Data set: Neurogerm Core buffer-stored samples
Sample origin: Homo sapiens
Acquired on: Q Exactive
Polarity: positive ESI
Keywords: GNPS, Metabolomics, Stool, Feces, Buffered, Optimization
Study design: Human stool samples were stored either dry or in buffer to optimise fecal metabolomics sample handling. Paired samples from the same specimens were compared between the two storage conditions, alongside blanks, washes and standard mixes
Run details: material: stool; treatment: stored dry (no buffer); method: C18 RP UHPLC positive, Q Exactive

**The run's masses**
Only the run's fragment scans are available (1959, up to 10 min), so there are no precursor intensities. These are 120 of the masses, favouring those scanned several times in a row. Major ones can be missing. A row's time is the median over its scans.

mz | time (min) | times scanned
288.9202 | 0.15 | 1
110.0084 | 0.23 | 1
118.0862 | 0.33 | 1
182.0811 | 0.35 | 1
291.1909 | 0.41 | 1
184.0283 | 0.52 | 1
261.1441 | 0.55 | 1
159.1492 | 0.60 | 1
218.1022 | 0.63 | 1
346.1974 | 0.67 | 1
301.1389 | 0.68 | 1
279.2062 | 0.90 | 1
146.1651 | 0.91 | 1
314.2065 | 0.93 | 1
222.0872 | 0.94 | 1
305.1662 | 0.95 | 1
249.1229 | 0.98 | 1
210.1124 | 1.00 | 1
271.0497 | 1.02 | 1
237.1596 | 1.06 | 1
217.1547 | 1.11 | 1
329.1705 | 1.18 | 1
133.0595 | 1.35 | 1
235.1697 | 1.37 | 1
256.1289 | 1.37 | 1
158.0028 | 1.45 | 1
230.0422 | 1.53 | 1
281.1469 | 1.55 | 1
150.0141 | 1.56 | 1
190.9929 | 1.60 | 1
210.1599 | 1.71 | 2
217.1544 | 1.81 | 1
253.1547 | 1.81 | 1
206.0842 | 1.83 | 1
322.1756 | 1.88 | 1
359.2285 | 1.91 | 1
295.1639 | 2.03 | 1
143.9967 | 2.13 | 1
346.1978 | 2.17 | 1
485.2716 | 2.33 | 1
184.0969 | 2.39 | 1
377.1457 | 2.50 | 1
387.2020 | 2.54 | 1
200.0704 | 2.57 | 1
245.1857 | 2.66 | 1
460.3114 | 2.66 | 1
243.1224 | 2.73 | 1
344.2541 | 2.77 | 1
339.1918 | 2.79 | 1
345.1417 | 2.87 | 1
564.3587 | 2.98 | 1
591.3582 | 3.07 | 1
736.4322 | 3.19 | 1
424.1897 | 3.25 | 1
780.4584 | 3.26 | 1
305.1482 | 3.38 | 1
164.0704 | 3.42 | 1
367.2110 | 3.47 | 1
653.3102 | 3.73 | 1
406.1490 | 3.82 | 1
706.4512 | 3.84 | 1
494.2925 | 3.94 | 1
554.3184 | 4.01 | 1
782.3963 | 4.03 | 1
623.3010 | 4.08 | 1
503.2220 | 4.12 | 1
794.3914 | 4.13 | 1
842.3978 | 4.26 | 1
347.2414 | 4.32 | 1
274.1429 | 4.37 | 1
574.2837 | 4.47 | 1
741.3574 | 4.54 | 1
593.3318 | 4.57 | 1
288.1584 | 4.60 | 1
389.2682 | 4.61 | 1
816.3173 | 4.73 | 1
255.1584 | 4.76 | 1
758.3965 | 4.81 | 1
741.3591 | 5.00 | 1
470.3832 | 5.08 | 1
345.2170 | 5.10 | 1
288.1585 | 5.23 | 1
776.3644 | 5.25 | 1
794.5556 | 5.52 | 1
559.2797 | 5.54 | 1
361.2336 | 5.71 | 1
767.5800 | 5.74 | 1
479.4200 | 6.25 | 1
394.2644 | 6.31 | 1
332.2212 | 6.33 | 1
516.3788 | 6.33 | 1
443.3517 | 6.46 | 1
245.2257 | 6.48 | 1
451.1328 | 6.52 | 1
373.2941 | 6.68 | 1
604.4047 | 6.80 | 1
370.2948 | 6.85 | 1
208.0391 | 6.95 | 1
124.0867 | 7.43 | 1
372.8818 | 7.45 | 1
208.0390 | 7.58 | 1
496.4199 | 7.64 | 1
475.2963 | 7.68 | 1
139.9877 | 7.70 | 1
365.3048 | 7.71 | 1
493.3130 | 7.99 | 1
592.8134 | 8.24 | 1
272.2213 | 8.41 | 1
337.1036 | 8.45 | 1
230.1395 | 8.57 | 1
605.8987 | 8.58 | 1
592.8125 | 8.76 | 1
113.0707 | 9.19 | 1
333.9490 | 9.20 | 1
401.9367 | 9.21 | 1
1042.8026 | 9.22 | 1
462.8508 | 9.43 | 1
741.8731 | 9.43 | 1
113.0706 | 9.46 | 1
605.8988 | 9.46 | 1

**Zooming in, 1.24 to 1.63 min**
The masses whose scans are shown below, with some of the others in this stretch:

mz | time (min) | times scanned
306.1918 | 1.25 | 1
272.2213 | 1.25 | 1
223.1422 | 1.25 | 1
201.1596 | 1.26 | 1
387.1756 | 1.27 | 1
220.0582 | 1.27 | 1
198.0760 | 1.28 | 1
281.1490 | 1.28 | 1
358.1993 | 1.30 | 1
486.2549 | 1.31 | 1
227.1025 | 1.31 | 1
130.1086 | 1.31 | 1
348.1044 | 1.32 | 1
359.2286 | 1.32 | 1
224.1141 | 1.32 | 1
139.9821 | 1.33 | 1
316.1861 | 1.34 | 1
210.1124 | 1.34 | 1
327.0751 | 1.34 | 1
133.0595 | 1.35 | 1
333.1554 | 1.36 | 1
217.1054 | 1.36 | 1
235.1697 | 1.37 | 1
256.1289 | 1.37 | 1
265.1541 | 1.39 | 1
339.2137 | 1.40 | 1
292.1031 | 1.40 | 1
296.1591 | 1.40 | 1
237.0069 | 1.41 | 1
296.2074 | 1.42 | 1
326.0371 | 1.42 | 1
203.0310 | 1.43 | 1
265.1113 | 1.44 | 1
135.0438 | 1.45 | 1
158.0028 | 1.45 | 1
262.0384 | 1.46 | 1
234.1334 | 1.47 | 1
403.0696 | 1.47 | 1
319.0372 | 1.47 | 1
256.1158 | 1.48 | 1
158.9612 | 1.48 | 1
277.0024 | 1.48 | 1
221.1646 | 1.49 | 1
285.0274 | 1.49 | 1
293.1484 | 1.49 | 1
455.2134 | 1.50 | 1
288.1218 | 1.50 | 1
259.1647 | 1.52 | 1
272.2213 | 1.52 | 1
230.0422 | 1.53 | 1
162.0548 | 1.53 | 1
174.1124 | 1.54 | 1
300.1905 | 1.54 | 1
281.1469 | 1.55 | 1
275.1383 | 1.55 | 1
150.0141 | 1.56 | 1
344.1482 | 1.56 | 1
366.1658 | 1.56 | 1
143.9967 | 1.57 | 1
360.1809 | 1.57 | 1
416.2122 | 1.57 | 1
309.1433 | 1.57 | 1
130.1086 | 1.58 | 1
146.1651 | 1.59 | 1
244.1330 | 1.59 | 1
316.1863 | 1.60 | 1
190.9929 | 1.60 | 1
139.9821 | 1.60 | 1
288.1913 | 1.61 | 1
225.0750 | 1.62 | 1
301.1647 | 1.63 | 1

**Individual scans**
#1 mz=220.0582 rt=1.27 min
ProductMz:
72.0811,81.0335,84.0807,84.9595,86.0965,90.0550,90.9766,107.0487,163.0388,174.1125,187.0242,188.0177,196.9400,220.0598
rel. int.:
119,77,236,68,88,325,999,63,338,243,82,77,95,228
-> Composition C9H11NNaO4+; not identified further. This ion alone may not settle the call.

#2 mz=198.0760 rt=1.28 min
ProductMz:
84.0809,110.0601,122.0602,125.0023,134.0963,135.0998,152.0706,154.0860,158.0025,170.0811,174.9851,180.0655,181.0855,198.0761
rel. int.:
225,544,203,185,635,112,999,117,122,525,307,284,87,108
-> Ion C9H12NO4+, likely [M+H]+ of C9H11NO4; structure open. Estimated probability 0.82.
Peak formulas, by exact mass:
- 84.0809 C5H10N+
- 110.0601 C6H8NO+
- 122.0602 C7H8NO+
- 152.0706 C8H10NO2+
- 154.0860 C8H12NO2+
- 170.0811 C8H12NO3+
- 180.0655 C9H10NO3+
- 198.0761 precursor

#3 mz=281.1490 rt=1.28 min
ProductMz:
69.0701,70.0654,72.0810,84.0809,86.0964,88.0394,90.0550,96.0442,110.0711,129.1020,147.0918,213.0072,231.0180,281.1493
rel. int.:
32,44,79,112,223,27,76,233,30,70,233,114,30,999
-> Composition C14H21N2O4+; not identified further. Estimated probability 0.95.
Peak formulas, by exact mass:
- 69.0701 C5H9+
- 70.0654 C4H8N+
- 72.0810 C4H10N+
- 84.0809 C5H10N+
- 86.0964 C5H12N+
- 88.0394 C3H6NO2+
- 90.0550 C3H8NO2+
- 96.0442 C5H6NO+
- 129.1020 C6H13N2O+
- 147.0918 C9H11N2+
- 281.1493 precursor

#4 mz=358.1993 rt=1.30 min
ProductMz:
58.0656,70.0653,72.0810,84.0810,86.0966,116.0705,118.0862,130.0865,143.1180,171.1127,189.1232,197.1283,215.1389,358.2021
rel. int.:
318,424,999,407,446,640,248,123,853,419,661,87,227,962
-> By mass alone: 143.1180 C7H15N2O+, 130.0865 C6H12NO2+, 118.0862 C5H12NO2+, 116.0705 C5H10NO2+, 86.0966 C5H12N+, 84.0810 C5H10N+, 72.0810 C4H10N+, 70.0653 C4H8N+, 58.0656 C3H8N+. Possible markers: 86.0966 (leucine or isoleucine immonium), 84.0810 (lysine or pipecolate immonium), 70.0653 (proline immonium).

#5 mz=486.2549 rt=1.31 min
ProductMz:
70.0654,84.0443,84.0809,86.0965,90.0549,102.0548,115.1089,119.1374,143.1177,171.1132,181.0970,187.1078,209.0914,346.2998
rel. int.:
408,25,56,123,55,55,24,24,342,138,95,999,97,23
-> Composition C21H36N5O8+; not identified further. Estimated probability 0.99.
Peak formulas, by exact mass:
- 70.0654 C4H8N+
- 84.0809 C5H10N+
- 86.0965 C5H12N+
- 90.0549 C3H8NO2+
- 102.0548 C4H8NO2+
- 143.1177 C7H15N2O+
- 171.1132 C8H15N2O2+
- 181.0970 C9H13N2O2+
- 187.1078 C8H15N2O3+
- 209.0914 C10H13N2O3+

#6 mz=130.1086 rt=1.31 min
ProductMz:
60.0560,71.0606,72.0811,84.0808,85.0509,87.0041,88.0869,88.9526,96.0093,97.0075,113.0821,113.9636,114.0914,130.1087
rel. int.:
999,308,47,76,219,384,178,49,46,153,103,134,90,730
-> Ion C4H12N5+, likely [M+H]+ of C4H11N5; structure open. Estimated probability 0.97.
Peak formulas, by exact mass:
- 71.0606 C3H7N2+
- 88.0869 C3H10N3+
- 113.0821 C4H9N4+
- 130.1087 precursor

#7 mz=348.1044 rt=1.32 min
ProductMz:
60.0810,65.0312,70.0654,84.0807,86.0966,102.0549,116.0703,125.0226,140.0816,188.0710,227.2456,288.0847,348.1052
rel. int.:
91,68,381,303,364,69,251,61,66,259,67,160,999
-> Losses from the precursor: C2H4O2 to 288.0847. By mass alone: 140.0816 C6H10N3O+, 116.0703 C5H10NO2+, 102.0549 C4H8NO2+, 86.0966 C5H12N+, 84.0807 C5H10N+, 70.0654 C4H8N+, 60.0810 C3H10N+. Possible markers: 86.0966 (leucine or isoleucine immonium), 84.0807 (lysine or pipecolate immonium), 70.0654 (proline immonium). Candidate ion formulas, none certain: C15H19NNaO7+ 0.45; C13H22N3O4S2+ 0.29.

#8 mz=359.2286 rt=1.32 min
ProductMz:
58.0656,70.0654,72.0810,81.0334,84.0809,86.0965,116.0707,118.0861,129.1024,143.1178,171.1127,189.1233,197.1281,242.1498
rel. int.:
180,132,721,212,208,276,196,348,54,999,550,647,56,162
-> Ion C16H31N4O5+, likely [M+H]+ of C16H30N4O5; structure open. Estimated probability 0.98.
Peak formulas, by exact mass:
- 58.0656 C3H8N+
- 70.0654 C4H8N+
- 72.0810 C4H10N+
- 81.0334 C5H5O+
- 84.0809 C5H10N+
- 86.0965 C5H12N+
- 116.0707 C5H10NO2+
- 118.0861 C5H12NO2+
- 129.1024 C6H13N2O+
- 143.1178 C7H15N2O+
- 171.1127 C8H15N2O2+
- 189.1233 C8H17N2O3+
- 197.1281 C10H17N2O2+
- 242.1498 C11H20N3O3+

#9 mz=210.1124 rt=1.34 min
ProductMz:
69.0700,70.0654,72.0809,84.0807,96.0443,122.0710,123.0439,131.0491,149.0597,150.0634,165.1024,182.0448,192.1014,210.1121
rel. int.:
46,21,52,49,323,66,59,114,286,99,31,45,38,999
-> Composition C11H16NO3+; not identified further. Estimated probability 0.99.
Peak formulas, by exact mass:
- 69.0700 C5H9+
- 70.0654 C4H8N+
- 72.0809 C4H10N+
- 84.0807 C5H10N+
- 96.0443 C5H6NO+
- 123.0439 C7H7O2+
- 131.0491 C9H7O+
- 149.0597 C9H9O2+
- 192.1014 C11H14NO2+
- 210.1121 precursor

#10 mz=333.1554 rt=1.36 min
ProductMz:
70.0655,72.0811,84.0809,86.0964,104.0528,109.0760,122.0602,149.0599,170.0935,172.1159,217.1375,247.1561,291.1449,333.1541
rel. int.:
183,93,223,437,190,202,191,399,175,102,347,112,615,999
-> Tentative composition C16H21N4O4+. This ion alone may not settle the call. Estimated probability 0.77.
Peak formulas, by exact mass:
- 70.0655 C4H8N+
- 72.0811 C4H10N+
- 84.0809 C5H10N+
- 86.0964 C5H12N+
- 109.0760 C6H9N2+
- 122.0602 C7H8NO+
- 149.0599 C9H9O2+
- 247.1561 C13H19N4O+
- 291.1449 C14H19N4O3+
- 333.1541 precursor

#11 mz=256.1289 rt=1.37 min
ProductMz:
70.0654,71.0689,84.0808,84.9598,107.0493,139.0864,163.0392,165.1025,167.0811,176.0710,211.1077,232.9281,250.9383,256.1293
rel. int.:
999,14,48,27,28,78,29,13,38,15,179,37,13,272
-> Composition C11H18N3O4+; not identified further. Estimated probability 0.90.
Peak formulas, by exact mass:
- 70.0654 C4H8N+
- 84.0808 C5H10N+
- 139.0864 C7H11N2O+
- 211.1077 C10H15N2O3+
- 256.1293 precursor

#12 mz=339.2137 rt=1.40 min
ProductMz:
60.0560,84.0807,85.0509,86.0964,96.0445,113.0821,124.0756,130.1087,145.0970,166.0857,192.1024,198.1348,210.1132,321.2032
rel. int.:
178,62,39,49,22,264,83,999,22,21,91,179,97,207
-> Losses from the precursor: H2O to 321.2032. Candidate ion formulas, none certain: C15H27N6O3+ 0.87. If right, neutral C15H26N6O3, [M+H]+. Under C15H27N6O3+: fragment formulas: 321.2032 C15H25N6O2+, 210.1132 C11H16NO3+, 198.1348 C8H16N5O+, 192.1024 C11H14NO2+, 124.0756 C7H10NO+, 113.0821 C4H9N4+, 86.0964 C5H12N+, 84.0807 C5H10N+.

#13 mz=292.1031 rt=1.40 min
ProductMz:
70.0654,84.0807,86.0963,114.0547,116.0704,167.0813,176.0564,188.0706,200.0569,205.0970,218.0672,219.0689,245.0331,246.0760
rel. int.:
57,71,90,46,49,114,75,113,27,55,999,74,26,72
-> Tentative composition C12H14N5O4+. Estimated probability 0.50.
Peak formulas, by exact mass:
- 70.0654 C4H8N+
- 84.0807 C5H10N+
- 114.0547 C5H8NO2+
- 116.0704 C5H10NO2+
- 167.0813 C8H11N2O2+
- 176.0564 C7H6N5O+
- 205.0970 C11H13N2O2+
- 218.0672 C9H8N5O2+

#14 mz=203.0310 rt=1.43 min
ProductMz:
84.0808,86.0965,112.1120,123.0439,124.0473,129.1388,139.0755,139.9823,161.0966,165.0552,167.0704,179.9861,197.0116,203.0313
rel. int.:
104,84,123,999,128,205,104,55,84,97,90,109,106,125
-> By mass alone: 123.0439 C7H7O2+.

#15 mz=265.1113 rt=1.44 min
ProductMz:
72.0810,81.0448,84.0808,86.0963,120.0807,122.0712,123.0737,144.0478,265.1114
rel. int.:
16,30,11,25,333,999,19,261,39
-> Composition C12H17N4OS+; not identified further. Estimated probability 1.00.
Peak formulas, by exact mass:
- 120.0807 C8H10N+
- 122.0712 C6H8N3+
- 144.0478 C6H10NOS+
- 265.1114 precursor

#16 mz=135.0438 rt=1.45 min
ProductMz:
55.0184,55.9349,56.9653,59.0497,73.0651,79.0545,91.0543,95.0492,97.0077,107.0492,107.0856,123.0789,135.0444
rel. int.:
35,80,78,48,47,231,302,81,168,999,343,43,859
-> Composition C8H7O2+; not identified further. Estimated probability 1.00.
Peak formulas, by exact mass:
- 79.0545 C6H7+
- 91.0543 C7H7+
- 107.0492 C7H7O+
- 135.0444 precursor

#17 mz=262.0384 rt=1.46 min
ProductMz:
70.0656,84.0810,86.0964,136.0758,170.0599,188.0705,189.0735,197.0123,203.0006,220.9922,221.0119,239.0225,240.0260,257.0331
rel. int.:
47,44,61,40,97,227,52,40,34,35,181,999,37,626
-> Reads as metal adduct ion. Estimated probability 0.54.

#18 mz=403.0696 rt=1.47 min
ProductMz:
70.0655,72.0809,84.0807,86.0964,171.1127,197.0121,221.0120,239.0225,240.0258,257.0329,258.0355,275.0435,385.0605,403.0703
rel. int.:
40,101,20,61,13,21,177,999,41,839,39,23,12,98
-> By mass alone: 86.0964 C5H12N+, 72.0809 C4H10N+. Candidate ion formulas, none certain: C17H15N4O6S+ 0.35.

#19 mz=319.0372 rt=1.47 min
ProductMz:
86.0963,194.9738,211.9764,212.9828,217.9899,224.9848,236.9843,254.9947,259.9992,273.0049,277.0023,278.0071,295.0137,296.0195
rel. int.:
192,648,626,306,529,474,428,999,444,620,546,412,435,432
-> Likely iron adduct ion: FeC13H15N2O4+. Estimated probability 0.82.

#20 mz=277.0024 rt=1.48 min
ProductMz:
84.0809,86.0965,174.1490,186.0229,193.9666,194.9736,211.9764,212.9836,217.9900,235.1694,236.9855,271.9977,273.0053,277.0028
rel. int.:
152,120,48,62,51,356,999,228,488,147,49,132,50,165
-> Reads as inorganic or metal-containing ion. Estimated probability 0.80.

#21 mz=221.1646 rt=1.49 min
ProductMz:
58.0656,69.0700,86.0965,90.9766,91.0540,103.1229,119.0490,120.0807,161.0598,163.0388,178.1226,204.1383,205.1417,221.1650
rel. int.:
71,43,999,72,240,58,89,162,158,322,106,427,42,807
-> Ion C13H21N2O+, likely [M+H]+ of C13H20N2O; structure open. Estimated probability 0.95.
Peak formulas, by exact mass:
- 58.0656 C3H8N+
- 69.0700 C5H9+
- 86.0965 C5H12N+
- 91.0540 C7H7+
- 103.1229 C5H15N2+
- 119.0490 C8H7O+
- 120.0807 C8H10N+
- 178.1226 C11H16NO+
- 204.1383 C13H18NO+
- 221.1650 precursor
Candidates for C13H20N2O [M+H]+, with the chance of each:
- N-(5-aminopentyl)-2-phenylacetamide, NCCCCCNC(=O)Cc1ccccc1 (in silico) 23%
- not listed 77%

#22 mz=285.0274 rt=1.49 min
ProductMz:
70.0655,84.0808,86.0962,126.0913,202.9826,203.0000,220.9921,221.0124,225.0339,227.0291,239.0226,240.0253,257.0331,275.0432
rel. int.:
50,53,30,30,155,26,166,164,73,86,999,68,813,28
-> Losses from the precursor: CO to 257.0331, CH2O2 to 239.0226, CH2O2 + H2O to 221.0124. Candidate ion formulas, none certain: C8H11ClFN2O6+ 0.88. If right, neutral C8H10ClFN2O6, [M+H]+. Under C8H11ClFN2O6+: fragment formulas: 257.0331 C7H11ClFN2O5+, 239.0226 C7H9ClFN2O4+, 221.0124 C7H7ClFN2O3+, 84.0808 C5H10N+, 70.0655 C4H8N+.

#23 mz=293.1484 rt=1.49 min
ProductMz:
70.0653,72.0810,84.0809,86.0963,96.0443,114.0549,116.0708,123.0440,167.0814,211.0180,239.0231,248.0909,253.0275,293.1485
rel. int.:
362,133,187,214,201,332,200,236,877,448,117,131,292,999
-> Composition C15H21N2O4+; not identified further. Estimated probability 0.99.
Peak formulas, by exact mass:
- 70.0653 C4H8N+
- 72.0810 C4H10N+
- 84.0809 C5H10N+
- 86.0963 C5H12N+
- 96.0443 C5H6NO+
- 114.0549 C5H8NO2+
- 116.0708 C5H10NO2+
- 123.0440 C7H7O2+
- 167.0814 C8H11N2O2+
- 248.0909 C13H14NO4+
- 293.1485 precursor
Candidates for C15H20N2O4 [M+H]+, with the chance of each:
- O=C(O)C1CCCN1C(=O)CCCCn1ccccc1=O 16%
- not listed 84%

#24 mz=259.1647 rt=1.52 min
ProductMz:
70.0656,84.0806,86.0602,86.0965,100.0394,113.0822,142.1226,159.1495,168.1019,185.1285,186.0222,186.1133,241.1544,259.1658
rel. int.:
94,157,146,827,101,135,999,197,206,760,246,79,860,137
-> Ion C12H23N2O4+, likely [M+H]+ of C12H22N2O4; structure open. Estimated probability 0.98.
Peak formulas, by exact mass:
- 70.0656 C4H8N+
- 84.0806 C5H10N+
- 86.0602 C4H8NO+
- 86.0965 C5H12N+
- 100.0394 C4H6NO2+
- 142.1226 C8H16NO+
- 159.1495 C8H19N2O+
- 168.1019 C9H14NO2+
- 185.1285 C9H17N2O2+
- 186.1133 C9H16NO3+
- 241.1544 C12H21N2O3+
- 259.1658 precursor
Candidates for C12H22N2O4 [M+H]+, with the chance of each:
- CCC(=O)NCCCCCNC(=O)CCC(=O)O (in silico) 22%
- not listed 78%

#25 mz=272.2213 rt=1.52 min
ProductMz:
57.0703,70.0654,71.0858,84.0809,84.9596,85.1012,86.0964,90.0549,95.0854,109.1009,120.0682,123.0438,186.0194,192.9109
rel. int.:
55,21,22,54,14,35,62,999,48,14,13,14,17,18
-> [M+H]+ of C15H29NO3; a weak lead is 2-(dodecanoylamino)propanoic acid, CCCCCCCCCCCC(=O)NC(C)C(=O)O or something close to it. Estimated probability 0.61. Likely class: Carboxylic acids and derivatives.
Peak formulas, by exact mass:
- 57.0703 C4H9+
- 84.0809 C5H10N+
- 86.0964 C5H12N+
- 90.0549 C3H8NO2+
- 95.0854 C7H11+

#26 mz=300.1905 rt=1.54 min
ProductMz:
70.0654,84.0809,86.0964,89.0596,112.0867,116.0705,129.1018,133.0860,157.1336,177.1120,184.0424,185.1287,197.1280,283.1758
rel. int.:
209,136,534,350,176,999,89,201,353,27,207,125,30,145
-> Ion C14H26N3O4+, likely [M+H]+ of C14H25N3O4; structure open. Estimated probability 0.95.
Peak formulas, by exact mass:
- 70.0654 C4H8N+
- 84.0809 C5H10N+
- 86.0964 C5H12N+
- 112.0867 C5H10N3+
- 116.0705 C5H10NO2+
- 129.1018 C6H13N2O+
- 157.1336 C8H17N2O+
- 185.1287 C9H17N2O2+
Candidates for C14H25N3O4 [M+H]+, with the chance of each:
- Ala-Ile-Pro, CCC(C)C(NC(=O)C(C)N)C(=O)N1CCCC1C(=O)O 50%
- Ala-Leu-Pro, CC(C)CC(NC(=O)C(C)N)C(=O)N1CCCC1C(=O)O 4%
- Leu-Ala-Pro, CC(C)CC(N)C(=O)NC(C)C(=O)N1CCCC1C(=O)O 3%
- not listed 43%

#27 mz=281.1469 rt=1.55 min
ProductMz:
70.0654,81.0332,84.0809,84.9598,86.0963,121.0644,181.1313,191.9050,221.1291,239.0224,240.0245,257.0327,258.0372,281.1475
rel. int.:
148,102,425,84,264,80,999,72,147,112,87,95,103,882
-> Comes out with scan 24, and the two masses fit one molecule, C12H22N2O4, as [M+H]+ there and [M+Na]+ here. So this ion is probably C12H22N2NaO4+.
Peak formulas, by exact mass:
- 70.0654 C4H8N+
- 81.0332 C5H5O+
- 84.0809 C5H10N+
- 86.0963 C5H12N+
- 121.0644 C8H9O+
- 181.1313 C8H18N2NaO+
- 221.1291 C12H17N2O2+
- 281.1475 precursor

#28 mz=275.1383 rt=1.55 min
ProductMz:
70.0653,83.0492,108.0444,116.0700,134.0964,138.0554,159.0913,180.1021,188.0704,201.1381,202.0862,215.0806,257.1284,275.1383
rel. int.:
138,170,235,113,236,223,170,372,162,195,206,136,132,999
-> Ion C15H19N2O3+, likely [M+H]+ of C15H18N2O3; structure open. Estimated probability 0.92.
Peak formulas, by exact mass:
- 70.0653 C4H8N+
- 83.0492 C5H7O+
- 108.0444 C6H6NO+
- 116.0700 C5H10NO2+
- 134.0964 C9H12N+
- 138.0554 C7H8NO2+
- 159.0913 C10H11N2+
- 180.1021 C10H14NO2+
- 188.0704 C11H10NO2+
- 201.1381 C13H17N2+
- 202.0862 C12H12NO2+
- 215.0806 C12H11N2O2+
- 257.1284 C15H17N2O2+
- 275.1383 precursor

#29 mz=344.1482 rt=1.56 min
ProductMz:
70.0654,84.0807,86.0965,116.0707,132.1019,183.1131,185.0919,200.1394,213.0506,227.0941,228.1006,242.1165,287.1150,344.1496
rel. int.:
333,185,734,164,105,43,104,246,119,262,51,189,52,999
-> By mass alone: 132.1019 C6H14NO2+, 116.0707 C5H10NO2+, 86.0965 C5H12N+, 84.0807 C5H10N+, 70.0654 C4H8N+. Possible markers: 86.0965 (leucine or isoleucine immonium), 84.0807 (lysine or pipecolate immonium), 70.0654 (proline immonium).

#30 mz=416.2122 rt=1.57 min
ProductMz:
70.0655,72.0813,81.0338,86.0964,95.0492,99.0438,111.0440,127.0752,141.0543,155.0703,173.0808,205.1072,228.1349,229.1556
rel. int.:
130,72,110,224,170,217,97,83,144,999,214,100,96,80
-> Composition C16H34NO11+; not identified further. Estimated probability 0.97.
Peak formulas, by exact mass:
- 81.0338 C5H5O+
- 95.0492 C6H7O+
- 99.0438 C5H7O2+
- 111.0440 C6H7O2+
- 127.0752 C7H11O2+
- 141.0543 C7H9O3+
- 155.0703 C8H11O3+
- 173.0808 C8H13O4+
- 205.1072 C9H17O5+

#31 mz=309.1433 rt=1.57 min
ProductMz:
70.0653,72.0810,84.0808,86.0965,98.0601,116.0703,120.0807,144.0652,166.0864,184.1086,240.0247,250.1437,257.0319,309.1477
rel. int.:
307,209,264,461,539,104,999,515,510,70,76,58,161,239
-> Ion C15H21N2O5+, likely [M+H]+ of C15H20N2O5; structure open. Estimated probability 0.98.
Peak formulas, by exact mass:
- 70.0653 C4H8N+
- 72.0810 C4H10N+
- 84.0808 C5H10N+
- 86.0965 C5H12N+
- 98.0601 C5H8NO+
- 116.0703 C5H10NO2+
- 120.0807 C8H10N+
- 144.0652 C6H10NO3+
- 166.0864 C9H12NO2+
- 250.1437 C14H20NO3+
- 309.1477 precursor
Candidates for C15H20N2O5 [M+H]+, with the chance of each:
- CNC(CCC(=O)NC(Cc1ccccc1)C(=O)O)C(=O)O (in silico) 17%
- not listed 83%

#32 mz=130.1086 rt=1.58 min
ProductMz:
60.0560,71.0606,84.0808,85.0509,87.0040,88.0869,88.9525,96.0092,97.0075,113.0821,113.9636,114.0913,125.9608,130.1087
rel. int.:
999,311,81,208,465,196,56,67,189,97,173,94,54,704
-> Ion C4H12N5+, likely [M+H]+ of C4H11N5; structure open. Estimated probability 0.97.
Peak formulas, by exact mass:
- 71.0606 C3H7N2+
- 88.0869 C3H10N3+
- 113.0821 C4H9N4+
- 130.1087 precursor

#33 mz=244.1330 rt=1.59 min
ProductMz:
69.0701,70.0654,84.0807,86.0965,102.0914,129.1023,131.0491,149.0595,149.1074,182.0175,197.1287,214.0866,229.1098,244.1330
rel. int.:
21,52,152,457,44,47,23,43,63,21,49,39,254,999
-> Composition C15H18NO2+; not identified further. Estimated probability 0.99.
Peak formulas, by exact mass:
- 69.0701 C5H9+
- 70.0654 C4H8N+
- 84.0807 C5H10N+
- 86.0965 C5H12N+
- 102.0914 C5H12NO+
- 131.0491 C9H7O+
- 149.0595 C9H9O2+
- 214.0866 C13H12NO2+
- 229.1098 C14H15NO2+•
- 244.1330 precursor
Candidates for C15H17NO2 [M+H]+, with the chance of each:
- 4-methoxy-N-(4-methoxyphenyl)-N-methylaniline, COc1ccc(N(C)c2ccc(OC)cc2)cc1 10%
- 5,8-dimethoxy-1,2,3,4-tetrahydroacridine, COc1ccc(OC)c2nc3c(cc12)CCCC3 8%
- not listed 82%

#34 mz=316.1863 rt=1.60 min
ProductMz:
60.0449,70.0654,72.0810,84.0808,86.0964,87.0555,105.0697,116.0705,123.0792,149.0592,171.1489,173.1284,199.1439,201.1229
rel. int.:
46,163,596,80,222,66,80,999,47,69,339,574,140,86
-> Elutes with scan 25, and the two masses fit one molecule, C15H29NO3, as [M+H]+ there and [M+2Na-H]+ here. Without that clue: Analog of Leucylproline (CC(C)CC(N)C(=O)N1CCCC1C(=O)O); mass difference +87.0320, +C3H5NO2. That gives C14H25N3O5 ([M+H]+). The scaffold is a hypothesis.
Peak formulas, by exact mass:
- 70.0654 C4H8N+
- 72.0810 C4H10N+
- 84.0808 C5H10N+
- 86.0964 C5H12N+
- 105.0697 C8H9+
- 116.0705 C5H10NO2+
- 173.1284 C8H17N2O2+

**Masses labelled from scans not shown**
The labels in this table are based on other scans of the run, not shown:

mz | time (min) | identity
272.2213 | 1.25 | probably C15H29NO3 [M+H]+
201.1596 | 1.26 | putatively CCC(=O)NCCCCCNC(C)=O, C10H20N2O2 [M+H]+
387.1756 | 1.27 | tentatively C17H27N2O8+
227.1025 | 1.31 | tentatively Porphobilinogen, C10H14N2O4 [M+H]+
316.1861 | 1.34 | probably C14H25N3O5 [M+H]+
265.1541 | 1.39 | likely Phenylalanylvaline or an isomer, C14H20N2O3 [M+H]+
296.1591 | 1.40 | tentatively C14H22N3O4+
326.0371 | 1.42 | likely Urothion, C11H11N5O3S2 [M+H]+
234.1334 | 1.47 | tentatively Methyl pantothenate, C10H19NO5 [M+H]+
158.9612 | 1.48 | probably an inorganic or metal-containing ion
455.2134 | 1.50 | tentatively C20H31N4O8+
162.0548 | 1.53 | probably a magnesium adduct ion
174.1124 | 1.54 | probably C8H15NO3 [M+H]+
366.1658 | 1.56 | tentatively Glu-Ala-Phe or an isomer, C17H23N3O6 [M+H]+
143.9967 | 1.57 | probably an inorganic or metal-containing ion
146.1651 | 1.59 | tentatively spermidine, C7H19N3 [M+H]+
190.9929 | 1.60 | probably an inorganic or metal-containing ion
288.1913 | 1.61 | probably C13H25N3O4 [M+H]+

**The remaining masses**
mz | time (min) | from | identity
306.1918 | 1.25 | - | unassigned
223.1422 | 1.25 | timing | probably [M+Na]+ of the molecule that gives 201.1596 (putatively CCC(=O)NCCCCCNC(C)=O)
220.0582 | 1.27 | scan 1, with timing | probably [M+Na]+ of the molecule that gives 198.0760 (C9H11NO4)
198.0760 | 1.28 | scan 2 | probably C9H11NO4 [M+H]+
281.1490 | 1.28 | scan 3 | C14H21N2O4+
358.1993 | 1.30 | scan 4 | unassigned
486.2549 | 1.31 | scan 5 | C21H36N5O8+
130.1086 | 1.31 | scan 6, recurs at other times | probably C4H11N5 [M+H]+ (perhaps background, or a peak's tail)
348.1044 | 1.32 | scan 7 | unassigned
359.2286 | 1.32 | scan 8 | probably C16H30N4O5 [M+H]+
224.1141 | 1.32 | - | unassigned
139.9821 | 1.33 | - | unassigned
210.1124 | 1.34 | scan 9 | C11H16NO3+
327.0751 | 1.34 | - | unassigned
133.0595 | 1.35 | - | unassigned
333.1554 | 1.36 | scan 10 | tentatively C16H21N4O4+
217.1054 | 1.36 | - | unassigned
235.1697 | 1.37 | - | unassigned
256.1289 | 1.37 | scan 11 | C11H18N3O4+
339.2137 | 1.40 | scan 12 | unassigned
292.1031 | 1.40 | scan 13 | tentatively C12H14N5O4+
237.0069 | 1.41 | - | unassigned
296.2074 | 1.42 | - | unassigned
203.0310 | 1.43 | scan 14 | unassigned
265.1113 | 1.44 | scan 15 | C12H17N4OS+
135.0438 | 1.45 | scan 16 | C8H7O2+
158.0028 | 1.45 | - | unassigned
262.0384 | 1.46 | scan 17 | probably a metal adduct ion
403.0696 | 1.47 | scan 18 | unassigned
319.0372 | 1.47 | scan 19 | probably an iron adduct ion
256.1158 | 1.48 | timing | probably [M+Na]+ of the molecule that gives 234.1334 (tentatively Methyl pantothenate)
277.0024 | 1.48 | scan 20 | probably an inorganic or metal-containing ion
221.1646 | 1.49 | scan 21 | probably C13H20N2O [M+H]+
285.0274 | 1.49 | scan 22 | unassigned
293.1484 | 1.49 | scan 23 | C15H21N2O4+
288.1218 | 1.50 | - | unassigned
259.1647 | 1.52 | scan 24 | probably C12H22N2O4 [M+H]+
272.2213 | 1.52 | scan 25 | tentatively 2-(dodecanoylamino)propanoic acid or an isomer, C15H29NO3 [M+H]+
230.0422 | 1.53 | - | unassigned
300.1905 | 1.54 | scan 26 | probably C14H25N3O4 [M+H]+
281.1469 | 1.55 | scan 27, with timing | probably [M+Na]+ of the molecule that gives 259.1647 (C12H22N2O4)
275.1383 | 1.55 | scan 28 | probably C15H18N2O3 [M+H]+
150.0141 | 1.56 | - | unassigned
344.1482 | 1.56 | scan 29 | unassigned
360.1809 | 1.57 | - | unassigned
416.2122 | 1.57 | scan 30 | C16H34NO11+
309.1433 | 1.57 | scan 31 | probably C15H20N2O5 [M+H]+
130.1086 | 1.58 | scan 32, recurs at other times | probably C4H11N5 [M+H]+ (perhaps background, or a peak's tail)
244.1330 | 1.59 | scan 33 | C15H18NO2+
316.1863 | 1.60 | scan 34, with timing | probably C14H25N3O5 [M+H]+, though it may just be [M+2Na-H]+ of the molecule that gives 272.2213 (tentatively 2-(dodecanoylamino)propanoic acid or an isomer)
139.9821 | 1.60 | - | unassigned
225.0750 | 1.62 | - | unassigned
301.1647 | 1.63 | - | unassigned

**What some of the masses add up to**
- At 1.26 min, 2 masses probably come from one molecule, putatively CCC(=O)NCCCCCNC(C)=O (C10H20N2O2): 201.1596 [M+H]+ and 223.1422 [M+Na]+.
- At 1.28 min, 2 masses probably come from one molecule, C9H11NO4: 198.0760 [M+H]+ and 220.0582 [M+Na]+.
- At 1.47 min, 2 masses probably come from one molecule, tentatively Methyl pantothenate (C10H19NO5): 234.1334 [M+H]+ and 256.1158 [M+Na]+.
- At 1.52 min, 2 masses probably come from one molecule, C12H22N2O4: 259.1647 [M+H]+ and 281.1469 [M+Na]+.